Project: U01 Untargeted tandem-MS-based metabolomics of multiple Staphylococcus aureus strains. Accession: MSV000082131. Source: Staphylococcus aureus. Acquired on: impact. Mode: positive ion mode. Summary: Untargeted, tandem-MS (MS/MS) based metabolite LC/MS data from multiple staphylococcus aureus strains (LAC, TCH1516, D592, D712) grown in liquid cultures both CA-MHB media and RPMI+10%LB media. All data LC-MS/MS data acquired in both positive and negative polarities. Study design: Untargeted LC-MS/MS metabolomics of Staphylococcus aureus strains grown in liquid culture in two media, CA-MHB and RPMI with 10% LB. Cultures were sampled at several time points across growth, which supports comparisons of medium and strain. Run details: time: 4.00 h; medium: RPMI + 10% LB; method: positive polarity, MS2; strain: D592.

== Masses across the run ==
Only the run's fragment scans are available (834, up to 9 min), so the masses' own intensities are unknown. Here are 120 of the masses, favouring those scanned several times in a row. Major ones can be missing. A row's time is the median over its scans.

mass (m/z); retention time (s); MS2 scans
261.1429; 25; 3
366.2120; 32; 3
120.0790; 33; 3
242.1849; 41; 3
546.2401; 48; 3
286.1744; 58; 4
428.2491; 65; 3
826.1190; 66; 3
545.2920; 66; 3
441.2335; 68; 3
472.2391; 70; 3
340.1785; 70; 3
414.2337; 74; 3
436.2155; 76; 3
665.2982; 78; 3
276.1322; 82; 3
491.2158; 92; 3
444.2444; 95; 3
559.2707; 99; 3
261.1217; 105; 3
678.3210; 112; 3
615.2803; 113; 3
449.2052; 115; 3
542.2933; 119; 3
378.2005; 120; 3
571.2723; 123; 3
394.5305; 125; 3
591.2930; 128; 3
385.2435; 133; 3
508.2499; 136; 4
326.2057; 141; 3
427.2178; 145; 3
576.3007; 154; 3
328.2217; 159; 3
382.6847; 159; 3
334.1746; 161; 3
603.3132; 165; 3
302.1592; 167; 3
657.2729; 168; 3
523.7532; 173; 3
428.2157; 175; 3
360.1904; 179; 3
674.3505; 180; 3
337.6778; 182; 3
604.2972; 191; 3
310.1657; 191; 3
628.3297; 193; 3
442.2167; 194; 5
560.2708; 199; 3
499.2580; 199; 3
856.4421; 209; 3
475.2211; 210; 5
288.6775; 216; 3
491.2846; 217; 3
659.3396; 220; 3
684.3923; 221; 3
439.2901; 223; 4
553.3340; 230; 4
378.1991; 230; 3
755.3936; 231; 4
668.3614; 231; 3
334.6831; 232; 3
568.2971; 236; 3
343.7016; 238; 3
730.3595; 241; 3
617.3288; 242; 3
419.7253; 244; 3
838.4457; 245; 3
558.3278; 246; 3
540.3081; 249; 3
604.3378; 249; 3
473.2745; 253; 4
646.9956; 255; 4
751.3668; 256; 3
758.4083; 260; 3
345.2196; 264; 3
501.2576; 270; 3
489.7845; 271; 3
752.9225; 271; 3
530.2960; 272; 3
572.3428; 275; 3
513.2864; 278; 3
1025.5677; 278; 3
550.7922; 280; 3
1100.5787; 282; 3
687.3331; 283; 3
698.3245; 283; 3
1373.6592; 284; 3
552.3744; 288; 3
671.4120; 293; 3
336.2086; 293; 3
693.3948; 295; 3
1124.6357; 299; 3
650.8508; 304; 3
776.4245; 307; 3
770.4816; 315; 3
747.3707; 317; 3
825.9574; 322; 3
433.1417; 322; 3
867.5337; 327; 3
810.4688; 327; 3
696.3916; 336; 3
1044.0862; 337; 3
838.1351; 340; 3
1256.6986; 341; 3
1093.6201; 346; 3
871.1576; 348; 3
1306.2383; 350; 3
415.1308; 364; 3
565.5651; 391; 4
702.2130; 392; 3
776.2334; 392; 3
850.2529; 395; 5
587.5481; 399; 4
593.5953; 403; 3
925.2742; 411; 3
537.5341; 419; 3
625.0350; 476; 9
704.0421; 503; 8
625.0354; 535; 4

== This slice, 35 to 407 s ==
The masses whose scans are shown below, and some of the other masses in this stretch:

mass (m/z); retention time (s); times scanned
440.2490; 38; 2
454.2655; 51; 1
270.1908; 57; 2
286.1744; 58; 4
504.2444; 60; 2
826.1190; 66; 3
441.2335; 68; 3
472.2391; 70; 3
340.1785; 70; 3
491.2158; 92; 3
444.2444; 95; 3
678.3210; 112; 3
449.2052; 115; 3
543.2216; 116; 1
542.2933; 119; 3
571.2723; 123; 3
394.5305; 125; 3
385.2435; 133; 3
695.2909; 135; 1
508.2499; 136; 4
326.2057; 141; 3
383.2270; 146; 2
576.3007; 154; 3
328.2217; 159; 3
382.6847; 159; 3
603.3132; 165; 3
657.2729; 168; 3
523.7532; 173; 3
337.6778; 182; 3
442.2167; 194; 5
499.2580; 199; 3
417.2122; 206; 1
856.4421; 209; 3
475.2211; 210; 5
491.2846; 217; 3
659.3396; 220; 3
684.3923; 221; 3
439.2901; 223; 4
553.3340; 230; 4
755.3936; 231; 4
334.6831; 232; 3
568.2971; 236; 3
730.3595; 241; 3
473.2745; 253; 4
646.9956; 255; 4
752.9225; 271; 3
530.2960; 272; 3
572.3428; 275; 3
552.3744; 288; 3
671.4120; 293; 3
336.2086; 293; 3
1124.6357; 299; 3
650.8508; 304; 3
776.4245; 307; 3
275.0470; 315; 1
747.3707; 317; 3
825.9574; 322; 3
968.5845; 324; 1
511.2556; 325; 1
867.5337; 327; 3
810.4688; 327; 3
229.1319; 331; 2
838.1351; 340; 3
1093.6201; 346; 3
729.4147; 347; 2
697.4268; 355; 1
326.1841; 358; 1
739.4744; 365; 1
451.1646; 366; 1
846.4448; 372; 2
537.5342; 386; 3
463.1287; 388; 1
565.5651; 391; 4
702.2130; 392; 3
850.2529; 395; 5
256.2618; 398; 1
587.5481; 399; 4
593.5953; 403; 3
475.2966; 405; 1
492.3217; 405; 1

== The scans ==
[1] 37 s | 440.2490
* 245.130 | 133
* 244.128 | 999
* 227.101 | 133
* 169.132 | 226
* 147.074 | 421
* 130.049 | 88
C20H34N5O6+; most likely C20H33N5O6 as [M+H]+. No structure assigned. (p = 0.97).
Peaks: 244.128: C10H18N3O4+; 227.101: C10H15N2O4+; 169.132: C9H17N2O+; 147.074: C5H11N2O3+; 130.049: C5H8NO3+
Candidates for C20H33N5O6 [M+H]+, with the chance of each: CC(C)C(NC(=O)C1CCCN1)C(=O)N1CCCC1C(=O)NC(CCC(N)=O)C(=O)O (in silico), p=24%; none of these, p=76%

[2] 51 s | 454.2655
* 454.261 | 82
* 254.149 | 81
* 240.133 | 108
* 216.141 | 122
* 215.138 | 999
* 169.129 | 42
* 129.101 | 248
C21H36N5O6+; most likely C21H35N5O6 as [M+H]+. No structure assigned. (p = 0.98).
Peaks: 454.261: C21H36N5O6+ precursor; 215.138: C10H19N2O3+; 129.101: C6H13N2O+
Candidates for C21H35N5O6 [M+H]+, with the chance of each: CC(C)C(NC(=O)C1CCCN1C(=O)C(CCCCN)NC(=O)C1CCC(=O)N1)C(=O)O (in silico), p=22%; none of these, p=78%

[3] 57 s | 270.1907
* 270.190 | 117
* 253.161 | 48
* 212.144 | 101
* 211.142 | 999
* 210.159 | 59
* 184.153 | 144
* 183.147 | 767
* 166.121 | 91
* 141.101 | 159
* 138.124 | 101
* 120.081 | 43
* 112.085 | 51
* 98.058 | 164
C12H24N5O2+; most likely C12H23N5O2 as [M+H]+. No structure assigned. (p = 0.95). Likely class: Carboxylic acids and derivatives.
Peaks: 270.190: C12H24N5O2+ precursor; 211.142: C11H19N2O2+; 210.159: C11H20N3O+; 183.147: C10H19N2O+; 166.121: C10H16NO+; 141.101: C7H13N2O+; 112.085: C5H10N3+; 98.058: C5H8NO+
Candidates for C12H23N5O2 [M+H]+, with the chance of each: cyclo(L-Leu-Arg), CC(C)CC1NC(=O)C(CCCNC(=N)N)NC1=O, p=44%; CCC(C)C1NC(=O)C(CCCNC(=N)N)NC1=O (in silico), p=7%; none of these, p=49%

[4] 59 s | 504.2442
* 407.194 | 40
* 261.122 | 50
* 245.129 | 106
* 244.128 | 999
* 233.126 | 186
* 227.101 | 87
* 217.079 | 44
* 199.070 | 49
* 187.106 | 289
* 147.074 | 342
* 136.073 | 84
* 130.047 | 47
C24H34N5O7+; most likely C24H33N5O7 as [M+H]+. No structure assigned. (p = 0.99).
Peaks: 244.128: C10H18N3O4+; 233.126: C13H17N2O2+; 227.101: C10H15N2O4+; 217.079: C8H13N2O5+; 199.070: C8H11N2O4+; 187.106: C8H15N2O3+; 147.074: C5H11N2O3+
Candidates for C24H33N5O7 [M+H]+, with the chance of each: NC(=O)CCC(NC(=O)C1CCCN1C(=O)C(Cc1ccc(O)cc1)NC(=O)C1CCCN1)C(=O)O (in silico), p=22%; none of these, p=78%

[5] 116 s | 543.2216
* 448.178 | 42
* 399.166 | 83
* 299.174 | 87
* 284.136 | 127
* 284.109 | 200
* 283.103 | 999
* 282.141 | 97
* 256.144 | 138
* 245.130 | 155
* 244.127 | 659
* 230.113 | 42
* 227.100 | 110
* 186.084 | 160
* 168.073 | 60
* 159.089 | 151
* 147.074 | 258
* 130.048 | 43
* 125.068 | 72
Ion formula C28H32N4NaO6+; adduct and structure open. (p = 0.93).
Peaks: 186.084: C5H13N3NaO3+; 168.073: C5H11N3NaO2+; 159.089: C10H11N2+; 147.074: C5H11N2O3+; 130.048: C5H8NO3+

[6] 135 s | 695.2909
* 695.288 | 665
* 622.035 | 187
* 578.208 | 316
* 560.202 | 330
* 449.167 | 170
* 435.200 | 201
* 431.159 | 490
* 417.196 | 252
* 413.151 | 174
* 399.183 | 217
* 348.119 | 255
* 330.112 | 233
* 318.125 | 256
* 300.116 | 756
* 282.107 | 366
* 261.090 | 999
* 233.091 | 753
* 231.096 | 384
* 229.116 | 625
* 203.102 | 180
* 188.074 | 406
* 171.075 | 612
C27H47N6O13S+; most likely C27H46N6O13S as [M+H]+. No structure assigned. (p = 0.97).
Peaks: 695.288: C27H47N6O13S+ precursor; 578.208: C22H36N5O11S+; 300.116: C12H18N3O6+; 233.091: C12H13N2O3+; 188.074: C5H10N5O3+; 171.075: C7H11N2O3+

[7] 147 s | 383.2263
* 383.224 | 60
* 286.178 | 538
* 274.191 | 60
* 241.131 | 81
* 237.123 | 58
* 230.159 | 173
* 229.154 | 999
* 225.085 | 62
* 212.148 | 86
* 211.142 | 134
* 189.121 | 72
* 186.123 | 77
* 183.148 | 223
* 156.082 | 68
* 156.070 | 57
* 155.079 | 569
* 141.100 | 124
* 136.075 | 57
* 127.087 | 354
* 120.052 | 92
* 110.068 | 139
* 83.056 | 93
C18H31N4O5+; most likely C18H30N4O5 as [M+H]+. No structure assigned. (p = 0.93).
Peaks: 383.224: C18H31N4O5+ precursor; 241.131: C15H17N2O+; 229.154: C11H21N2O3+; 225.085: C10H13N2O4+; 211.142: C11H19N2O2+; 189.121: C8H17N2O3+; 183.148: C10H19N2O+; 155.079: C7H11N2O2+; 141.100: C7H13N2O+; 136.075: C8H10NO+; 127.087: C6H11N2O+
Candidates for C18H30N4O5 [M+H]+, with the chance of each: CC(C)CC(NC(=O)C1CCCN1C(=O)CNC(=O)C1CCCN1)C(=O)O (in silico), p=5%; CCC(C)C(NC(=O)C1CCCN1C(=O)CNC(=O)C1CCCN1)C(=O)O (in silico), p=5%; none of these, p=90%

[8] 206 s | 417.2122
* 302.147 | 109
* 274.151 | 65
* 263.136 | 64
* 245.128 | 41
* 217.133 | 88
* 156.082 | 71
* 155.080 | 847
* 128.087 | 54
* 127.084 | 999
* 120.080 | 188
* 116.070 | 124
C21H29N4O5+; most likely C21H28N4O5 as [M+H]+. No structure assigned. (p = 0.97).
Peaks: 302.147: C16H20N3O3+; 274.151: C15H20N3O2+; 263.136: C14H19N2O3+; 217.133: C13H17N2O+; 155.080: C7H11N2O2+; 127.084: C6H11N2O+; 120.080: C8H10N+; 116.070: C5H10NO2+
Candidates for C21H28N4O5 [M+H]+, with the chance of each: NC(Cc1ccccc1)C(=O)N1CCCC1C(=O)NCC(=O)N1CCCC1C(=O)O, p=34%; NCC(=O)N1CCCC1C(=O)NC(Cc1ccccc1)C(=O)N1CCCC1C(=O)O (in silico), p=12%; none of these, p=54%

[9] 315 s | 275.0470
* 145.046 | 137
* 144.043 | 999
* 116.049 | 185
C13H11N2O3S+; most likely C13H10N2O3S as [M+H]+. No structure assigned. (p = 0.95).
Peaks: 144.043: C9H6NO+; 116.049: C8H6N+
Candidates for C13H10N2O3S [M+H]+, with the chance of each: Indolokine A4, O=C(C1=NC(C(=O)O)CS1)c1c[nH]c2ccccc12, p=49%; none of these, p=51%

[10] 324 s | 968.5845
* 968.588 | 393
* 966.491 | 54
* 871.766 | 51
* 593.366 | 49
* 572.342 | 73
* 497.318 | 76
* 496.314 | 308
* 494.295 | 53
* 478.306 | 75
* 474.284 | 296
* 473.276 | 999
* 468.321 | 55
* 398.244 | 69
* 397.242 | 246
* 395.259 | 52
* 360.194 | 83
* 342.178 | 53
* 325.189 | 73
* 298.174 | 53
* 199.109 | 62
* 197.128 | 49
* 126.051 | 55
C49H78N9O11+; most likely C49H77N9O11 as [M+H]+. No structure assigned. A better scan would help confirm this. (p = 0.83).
Peaks: 199.109: C14H15O+
Candidates for C49H77N9O11 [M+H]+, with the chance of each: CC(C)CC(NC(=O)C(Cc1ccccc1)NC(=O)C1CCCN1C(=O)C1CCCN1C(=O)C(NC(=O)C(NC(=O)C(NC(=O)C1CCCN1C(=O)C(N)C(C)O)C(C)C)C(C)C)C(C)C)C(=O)O, p=31%; none of these, p=69%

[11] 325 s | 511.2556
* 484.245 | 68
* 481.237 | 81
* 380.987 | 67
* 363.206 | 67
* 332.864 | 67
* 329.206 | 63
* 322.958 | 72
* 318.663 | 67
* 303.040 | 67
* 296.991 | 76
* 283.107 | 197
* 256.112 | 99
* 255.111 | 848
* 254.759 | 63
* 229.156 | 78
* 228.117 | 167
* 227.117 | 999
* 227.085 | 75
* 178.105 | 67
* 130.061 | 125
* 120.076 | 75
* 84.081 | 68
C27H35N4O6+; most likely C27H34N4O6 as [M+H]+. No structure assigned. A better scan would help confirm this. (p = 0.90).
Peaks: 481.237: C26H33N4O5+; 283.107: C16H15N2O3+; 255.111: C15H15N2O2+; 229.156: C16H21O+; 228.117: C6H18N3O6+; 227.117: C14H15N2O+; 227.085: C18H11+; 178.105: C7H16NO4+; 120.076: C3H10N3O2+; 84.081: C5H10N+

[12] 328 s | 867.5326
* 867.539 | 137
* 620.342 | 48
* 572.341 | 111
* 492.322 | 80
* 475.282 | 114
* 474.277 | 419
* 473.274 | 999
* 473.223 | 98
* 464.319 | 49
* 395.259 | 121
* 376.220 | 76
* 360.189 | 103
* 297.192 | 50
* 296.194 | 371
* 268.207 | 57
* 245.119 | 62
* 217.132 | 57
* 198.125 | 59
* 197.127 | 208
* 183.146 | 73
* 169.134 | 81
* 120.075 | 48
C45H71N8O9+; most likely C45H70N8O9 as [M+H]+. No structure assigned. (p = 0.77).
Peaks: 297.192: C19H25N2O+; 296.194: C15H26N3O3+; 268.207: C8H26N7O3+; 217.132: C13H17N2O+; 198.125: C14H16N+; 197.127: C10H17N2O2+; 183.146: C10H19N2O+; 120.075: C3H10N3O2+

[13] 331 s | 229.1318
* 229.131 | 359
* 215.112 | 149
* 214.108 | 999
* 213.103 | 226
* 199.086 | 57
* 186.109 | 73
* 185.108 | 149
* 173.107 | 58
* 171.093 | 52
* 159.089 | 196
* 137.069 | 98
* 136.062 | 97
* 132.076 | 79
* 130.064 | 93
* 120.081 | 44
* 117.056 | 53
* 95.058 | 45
[M+H]+ of C14H16N2O, probably Aureusimine B, CC(C)c1ncc(Cc2ccccc2)[nH]c1=O. (p = 0.71).
Peaks: 229.131: C14H17N2O+ precursor; 199.086: C12H11N2O+; 173.107: C11H13N2+; 159.089: C10H11N2+; 137.069: C7H9N2O+; 130.064: C9H8N+; 95.058: C5H7N2+
Candidates for C14H16N2O [M+H]+, with the chance of each: Aureusimine B, CC(C)c1ncc(Cc2ccccc2)[nH]c1=O, p=71%; none of these, p=29%

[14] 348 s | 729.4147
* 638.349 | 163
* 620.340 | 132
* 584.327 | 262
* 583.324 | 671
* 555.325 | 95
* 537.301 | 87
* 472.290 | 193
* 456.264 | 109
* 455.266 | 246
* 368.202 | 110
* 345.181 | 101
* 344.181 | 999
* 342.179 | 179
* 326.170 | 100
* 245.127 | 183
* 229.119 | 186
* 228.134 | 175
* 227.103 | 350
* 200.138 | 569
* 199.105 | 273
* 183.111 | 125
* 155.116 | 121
Neutral losses: C3H9NO2 to 638.349.

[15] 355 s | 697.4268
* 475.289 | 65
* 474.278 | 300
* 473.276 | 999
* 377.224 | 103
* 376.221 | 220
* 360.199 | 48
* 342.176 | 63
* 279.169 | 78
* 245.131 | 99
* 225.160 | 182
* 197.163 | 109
C37H57N6O7+; most likely C37H56N6O7 as [M+H]+. No structure assigned. (p = 0.89).
Peaks: 279.169: C15H23N2O3+; 225.160: C17H21+; 197.163: C11H21N2O+

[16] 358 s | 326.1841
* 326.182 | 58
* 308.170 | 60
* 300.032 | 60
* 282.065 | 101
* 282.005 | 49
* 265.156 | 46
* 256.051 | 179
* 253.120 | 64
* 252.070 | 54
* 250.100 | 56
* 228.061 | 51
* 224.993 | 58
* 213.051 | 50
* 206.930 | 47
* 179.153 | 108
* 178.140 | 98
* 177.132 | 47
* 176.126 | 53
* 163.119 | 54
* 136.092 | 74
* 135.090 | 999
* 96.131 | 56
Candidate ion formulas, none certain: C19H24N3O2+ 0.25.

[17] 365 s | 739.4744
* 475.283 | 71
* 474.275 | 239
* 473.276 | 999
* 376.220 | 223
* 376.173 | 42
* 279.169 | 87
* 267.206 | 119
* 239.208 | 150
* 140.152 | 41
C40H63N6O7+; most likely C40H62N6O7 as [M+H]+. No structure assigned. (p = 0.83).
Peaks: 473.276: C30H37N2O3+; 267.206: C20H27+; 239.208: C14H27N2O+

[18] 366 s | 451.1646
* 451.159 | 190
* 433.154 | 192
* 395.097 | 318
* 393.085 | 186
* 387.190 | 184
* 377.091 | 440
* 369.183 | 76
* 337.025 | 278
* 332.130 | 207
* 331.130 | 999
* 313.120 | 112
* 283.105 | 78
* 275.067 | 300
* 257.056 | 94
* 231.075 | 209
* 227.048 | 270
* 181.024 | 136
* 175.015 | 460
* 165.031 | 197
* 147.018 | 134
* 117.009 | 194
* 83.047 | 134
Candidate ion formulas, none certain: C26H28O5P+ 0.09. Neutral losses: C4H8 to 395.097.

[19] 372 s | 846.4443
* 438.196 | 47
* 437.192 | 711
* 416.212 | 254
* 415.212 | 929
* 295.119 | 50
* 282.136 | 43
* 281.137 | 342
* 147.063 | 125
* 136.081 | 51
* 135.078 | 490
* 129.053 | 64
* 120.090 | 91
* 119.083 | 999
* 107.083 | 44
Best ion formula, uncertain: C48H64NO12+. This ion alone may not settle the call. (p = 0.72).
Peaks: 437.192: C26H29O6+; 416.212: C16H34NO11+; 415.212: C17H35O11+; 281.137: C15H21O5+; 147.063: C6H11O4+; 135.078: C9H11O+; 129.053: C6H9O3+; 119.083: C9H11+

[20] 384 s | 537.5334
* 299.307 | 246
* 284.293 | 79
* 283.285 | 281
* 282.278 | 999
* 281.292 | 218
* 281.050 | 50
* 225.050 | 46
Tentatively N-[2-(hexadecanoylamino)ethyl]hexadecanamide, CCCCCCCCCCCCCCCC(=O)NCCNC(=O)CCCCCCCCCCCCCCC or a related isomer (C34H68N2O2, [M+H]+). (p = 0.66).
Peaks: 284.293: C18H38NO+; 282.278: C18H36NO+; 281.292: C18H37N2+

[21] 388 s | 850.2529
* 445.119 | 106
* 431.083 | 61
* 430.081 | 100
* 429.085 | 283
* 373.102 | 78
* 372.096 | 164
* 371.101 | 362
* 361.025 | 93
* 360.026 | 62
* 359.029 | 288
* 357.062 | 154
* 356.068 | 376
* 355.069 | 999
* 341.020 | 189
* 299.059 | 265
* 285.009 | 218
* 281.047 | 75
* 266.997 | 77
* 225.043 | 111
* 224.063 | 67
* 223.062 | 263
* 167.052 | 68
Likely siloxane background ion. (p = 0.95)

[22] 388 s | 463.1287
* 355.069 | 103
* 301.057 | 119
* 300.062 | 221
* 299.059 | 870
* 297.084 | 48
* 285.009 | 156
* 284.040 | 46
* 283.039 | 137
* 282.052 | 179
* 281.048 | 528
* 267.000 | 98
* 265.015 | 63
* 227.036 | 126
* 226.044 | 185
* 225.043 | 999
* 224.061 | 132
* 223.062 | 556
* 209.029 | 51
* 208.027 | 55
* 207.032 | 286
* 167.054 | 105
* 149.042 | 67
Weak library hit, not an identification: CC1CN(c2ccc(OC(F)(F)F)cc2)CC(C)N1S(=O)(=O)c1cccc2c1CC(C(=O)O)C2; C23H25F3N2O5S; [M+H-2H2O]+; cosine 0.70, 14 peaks.

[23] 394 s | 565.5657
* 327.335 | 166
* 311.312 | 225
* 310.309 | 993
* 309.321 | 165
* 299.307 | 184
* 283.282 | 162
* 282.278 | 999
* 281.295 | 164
Likely N-[2-(hexadecanoylamino)ethyl]octadecanamide, CCCCCCCCCCCCCCCCCC(=O)NCCNC(=O)CCCCCCCCCCCCCCC or a close isomer (C36H72N2O2, [M+H]+). (p = 0.73). Likely class: Fatty Acyls.
Peaks: 327.335: C20H43N2O+; 310.309: C20H40NO+; 309.321: C20H41N2+; 282.278: C18H36NO+

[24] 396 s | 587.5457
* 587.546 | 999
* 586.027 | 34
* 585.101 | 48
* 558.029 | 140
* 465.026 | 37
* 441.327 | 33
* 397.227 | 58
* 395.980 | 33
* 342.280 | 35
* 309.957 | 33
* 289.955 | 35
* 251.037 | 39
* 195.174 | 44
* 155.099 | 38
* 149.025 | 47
Ion formula C36H72N2NaO2+; adduct and structure open. This ion alone may not settle the call.

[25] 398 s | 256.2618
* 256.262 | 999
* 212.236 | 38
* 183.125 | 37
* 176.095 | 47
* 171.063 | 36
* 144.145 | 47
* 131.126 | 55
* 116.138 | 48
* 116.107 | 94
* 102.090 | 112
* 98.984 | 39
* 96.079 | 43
Ion formula C16H34NO+; adduct and structure open. A better scan would help confirm this.

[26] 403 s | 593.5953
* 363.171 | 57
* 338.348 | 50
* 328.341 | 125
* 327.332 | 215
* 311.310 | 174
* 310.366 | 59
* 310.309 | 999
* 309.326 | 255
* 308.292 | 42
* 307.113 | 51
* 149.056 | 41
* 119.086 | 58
C38H77N2O2+; most likely C38H76N2O2 as [M+H]+. No structure assigned. A better scan would help confirm this. (p = 0.79).
Peaks: 327.332: C20H43N2O+; 310.309: C20H40NO+; 308.292: C20H38NO+
Candidates for C38H76N2O2 [M+H]+, with the chance of each: CCCCCCCCCCCCCCCCCC(=O)NCCNC(=O)CCCCCCCCCCCCCCCCC, p=35%; CC(C)CCCCCCCCCCCCCCC(=O)NCCNC(=O)CCCCCCCCCCCCCCC(C)C, p=4%; none of these, p=61%

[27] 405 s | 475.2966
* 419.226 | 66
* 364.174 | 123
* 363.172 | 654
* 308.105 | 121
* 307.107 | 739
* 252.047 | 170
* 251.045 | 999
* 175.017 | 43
C28H44O4P+; most likely C28H43O4P as [M+H]+. No structure assigned. (p = 0.90). Likely class: Organic phosphoric acids and derivatives.
Peaks: 307.107: C16H20O4P+

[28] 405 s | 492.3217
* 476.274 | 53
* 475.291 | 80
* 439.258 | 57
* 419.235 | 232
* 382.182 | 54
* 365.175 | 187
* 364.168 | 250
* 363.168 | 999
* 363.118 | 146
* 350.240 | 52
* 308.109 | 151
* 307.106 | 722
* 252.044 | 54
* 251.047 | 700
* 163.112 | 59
Comes out with scan 27, and the two masses fit one molecule, C28H43O4P, as [M+H]+ there and [M+NH4]+ here. Tentatively bis(2,4-ditert-butylphenyl) hydrogen phosphate, CC(C)(C)c1ccc(OP(=O)(O)Oc2ccc(C(C)(C)C)cc2C(C)(C)C)c(C(C)(C)C)c1 (C28H43O4P, [M+NH4]+). (p = 0.62).
Peaks: 475.291: C28H44O4P+; 363.168: C20H28O4P+; 350.240: C17H37NO4P+; 307.106: C16H20O4P+
Candidates for C28H43O4P [M+NH4]+, with the chance of each: bis(2,4-ditert-butylphenyl) hydrogen phosphate, CC(C)(C)c1ccc(OP(=O)(O)Oc2ccc(C(C)(C)C)cc2C(C)(C)C)c(C(C)(C)C)c1, p=62%; bis(2,6-ditert-butylphenyl) hydrogen phosphate, CC(C)(C)c1cccc(C(C)(C)C)c1OP(=O)(O)Oc1c(C(C)(C)C)cccc1C(C)(C)C, p=4%; bis(3,5-ditert-butylphenyl) hydrogen phosphate, CC(C)(C)c1cc(OP(=O)(O)Oc2cc(C(C)(C)C)cc(C(C)(C)C)c2)cc(C(C)(C)C)c1, p=3%; none of these, p=31%

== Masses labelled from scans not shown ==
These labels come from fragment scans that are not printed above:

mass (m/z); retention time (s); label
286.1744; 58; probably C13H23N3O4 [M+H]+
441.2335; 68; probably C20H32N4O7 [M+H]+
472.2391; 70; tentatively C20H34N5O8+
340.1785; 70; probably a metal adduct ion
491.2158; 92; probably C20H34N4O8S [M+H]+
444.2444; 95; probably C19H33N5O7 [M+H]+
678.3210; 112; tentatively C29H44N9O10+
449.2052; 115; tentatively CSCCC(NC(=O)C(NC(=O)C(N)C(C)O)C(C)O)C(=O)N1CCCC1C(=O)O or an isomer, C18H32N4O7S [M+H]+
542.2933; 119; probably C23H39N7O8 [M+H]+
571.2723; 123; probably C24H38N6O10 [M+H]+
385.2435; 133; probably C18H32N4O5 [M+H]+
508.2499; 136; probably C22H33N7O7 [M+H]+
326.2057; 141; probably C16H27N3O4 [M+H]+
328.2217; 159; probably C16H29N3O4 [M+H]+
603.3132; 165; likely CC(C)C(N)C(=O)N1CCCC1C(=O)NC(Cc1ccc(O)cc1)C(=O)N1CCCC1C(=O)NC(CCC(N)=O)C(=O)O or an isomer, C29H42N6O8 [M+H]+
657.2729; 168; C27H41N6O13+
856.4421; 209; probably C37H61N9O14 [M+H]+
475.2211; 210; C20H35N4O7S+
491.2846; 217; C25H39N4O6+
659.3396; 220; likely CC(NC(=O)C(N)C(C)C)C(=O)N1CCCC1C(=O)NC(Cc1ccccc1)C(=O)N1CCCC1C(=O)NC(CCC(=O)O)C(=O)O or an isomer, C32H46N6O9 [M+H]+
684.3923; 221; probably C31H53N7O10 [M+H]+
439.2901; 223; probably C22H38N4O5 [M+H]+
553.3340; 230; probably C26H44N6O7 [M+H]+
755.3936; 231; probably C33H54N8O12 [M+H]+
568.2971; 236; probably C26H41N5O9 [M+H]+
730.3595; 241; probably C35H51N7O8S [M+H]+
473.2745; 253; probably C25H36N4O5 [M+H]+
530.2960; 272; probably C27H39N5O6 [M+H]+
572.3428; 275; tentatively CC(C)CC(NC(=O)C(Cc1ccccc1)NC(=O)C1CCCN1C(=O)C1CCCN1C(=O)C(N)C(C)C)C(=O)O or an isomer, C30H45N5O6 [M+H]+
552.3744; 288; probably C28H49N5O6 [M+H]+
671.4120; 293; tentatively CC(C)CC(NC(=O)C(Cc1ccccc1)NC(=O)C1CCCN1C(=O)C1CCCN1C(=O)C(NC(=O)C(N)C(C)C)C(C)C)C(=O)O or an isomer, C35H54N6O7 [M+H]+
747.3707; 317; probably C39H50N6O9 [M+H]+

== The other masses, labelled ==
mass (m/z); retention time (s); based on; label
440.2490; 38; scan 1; probably C20H33N5O6 [M+H]+
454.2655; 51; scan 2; probably C21H35N5O6 [M+H]+
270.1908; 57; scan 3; probably C12H23N5O2 [M+H]+
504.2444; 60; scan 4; probably C24H33N5O7 [M+H]+
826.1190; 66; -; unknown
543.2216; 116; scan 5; C28H32N4NaO6+
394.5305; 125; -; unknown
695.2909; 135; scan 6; probably C27H46N6O13S [M+H]+
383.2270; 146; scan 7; probably C18H30N4O5 [M+H]+
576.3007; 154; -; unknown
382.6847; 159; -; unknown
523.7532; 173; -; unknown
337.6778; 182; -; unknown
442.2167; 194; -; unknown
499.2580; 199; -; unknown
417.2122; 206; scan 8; probably C21H28N4O5 [M+H]+
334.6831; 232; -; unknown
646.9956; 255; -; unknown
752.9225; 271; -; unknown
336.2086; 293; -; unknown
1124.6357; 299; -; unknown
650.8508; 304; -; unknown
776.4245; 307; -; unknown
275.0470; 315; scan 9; probably C13H10N2O3S [M+H]+
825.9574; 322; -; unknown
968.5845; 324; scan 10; probably C49H77N9O11 [M+H]+
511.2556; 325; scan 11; probably C27H34N4O6 [M+H]+
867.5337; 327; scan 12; probably C45H70N8O9 [M+H]+
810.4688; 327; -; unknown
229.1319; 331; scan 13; likely Aureusimine B, C14H16N2O [M+H]+
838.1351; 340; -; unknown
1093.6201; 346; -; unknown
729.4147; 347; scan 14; unknown
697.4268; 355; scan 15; probably C37H56N6O7 [M+H]+
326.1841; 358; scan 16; unknown
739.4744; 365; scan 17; probably C40H62N6O7 [M+H]+
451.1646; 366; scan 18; unknown
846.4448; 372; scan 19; tentatively C48H64NO12+
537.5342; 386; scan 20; tentatively N-[2-(hexadecanoylamino)ethyl]hexadecanamide or an isomer, C34H68N2O2 [M+H]+, usually a lab contaminant
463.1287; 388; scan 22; unknown
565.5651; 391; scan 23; likely N-[2-(hexadecanoylamino)ethyl]octadecanamide or an isomer, C36H72N2O2 [M+H]+, usually a lab contaminant
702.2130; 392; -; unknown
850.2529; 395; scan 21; probably a siloxane background ion
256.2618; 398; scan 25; probably C16H34NO+
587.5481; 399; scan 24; probably C36H72N2NaO2+
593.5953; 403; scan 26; probably C38H76N2O2 [M+H]+
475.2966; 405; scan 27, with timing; probably [M+H]+ of the molecule that gives 492.3217 (C28H43O4P), usually a lab contaminant
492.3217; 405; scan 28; tentatively bis(2,4-ditert-butylphenyl) hydrogen phosphate, C28H43O4P [M+NH4]+, usually a lab contaminant

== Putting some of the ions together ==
- At 405 s, 2 masses probably come from one molecule, tentatively bis(2,4-ditert-butylphenyl) hydrogen phosphate (C28H43O4P), usually a lab contaminant: 492.3217 [M+NH4]+ and 475.2966 [M+H]+.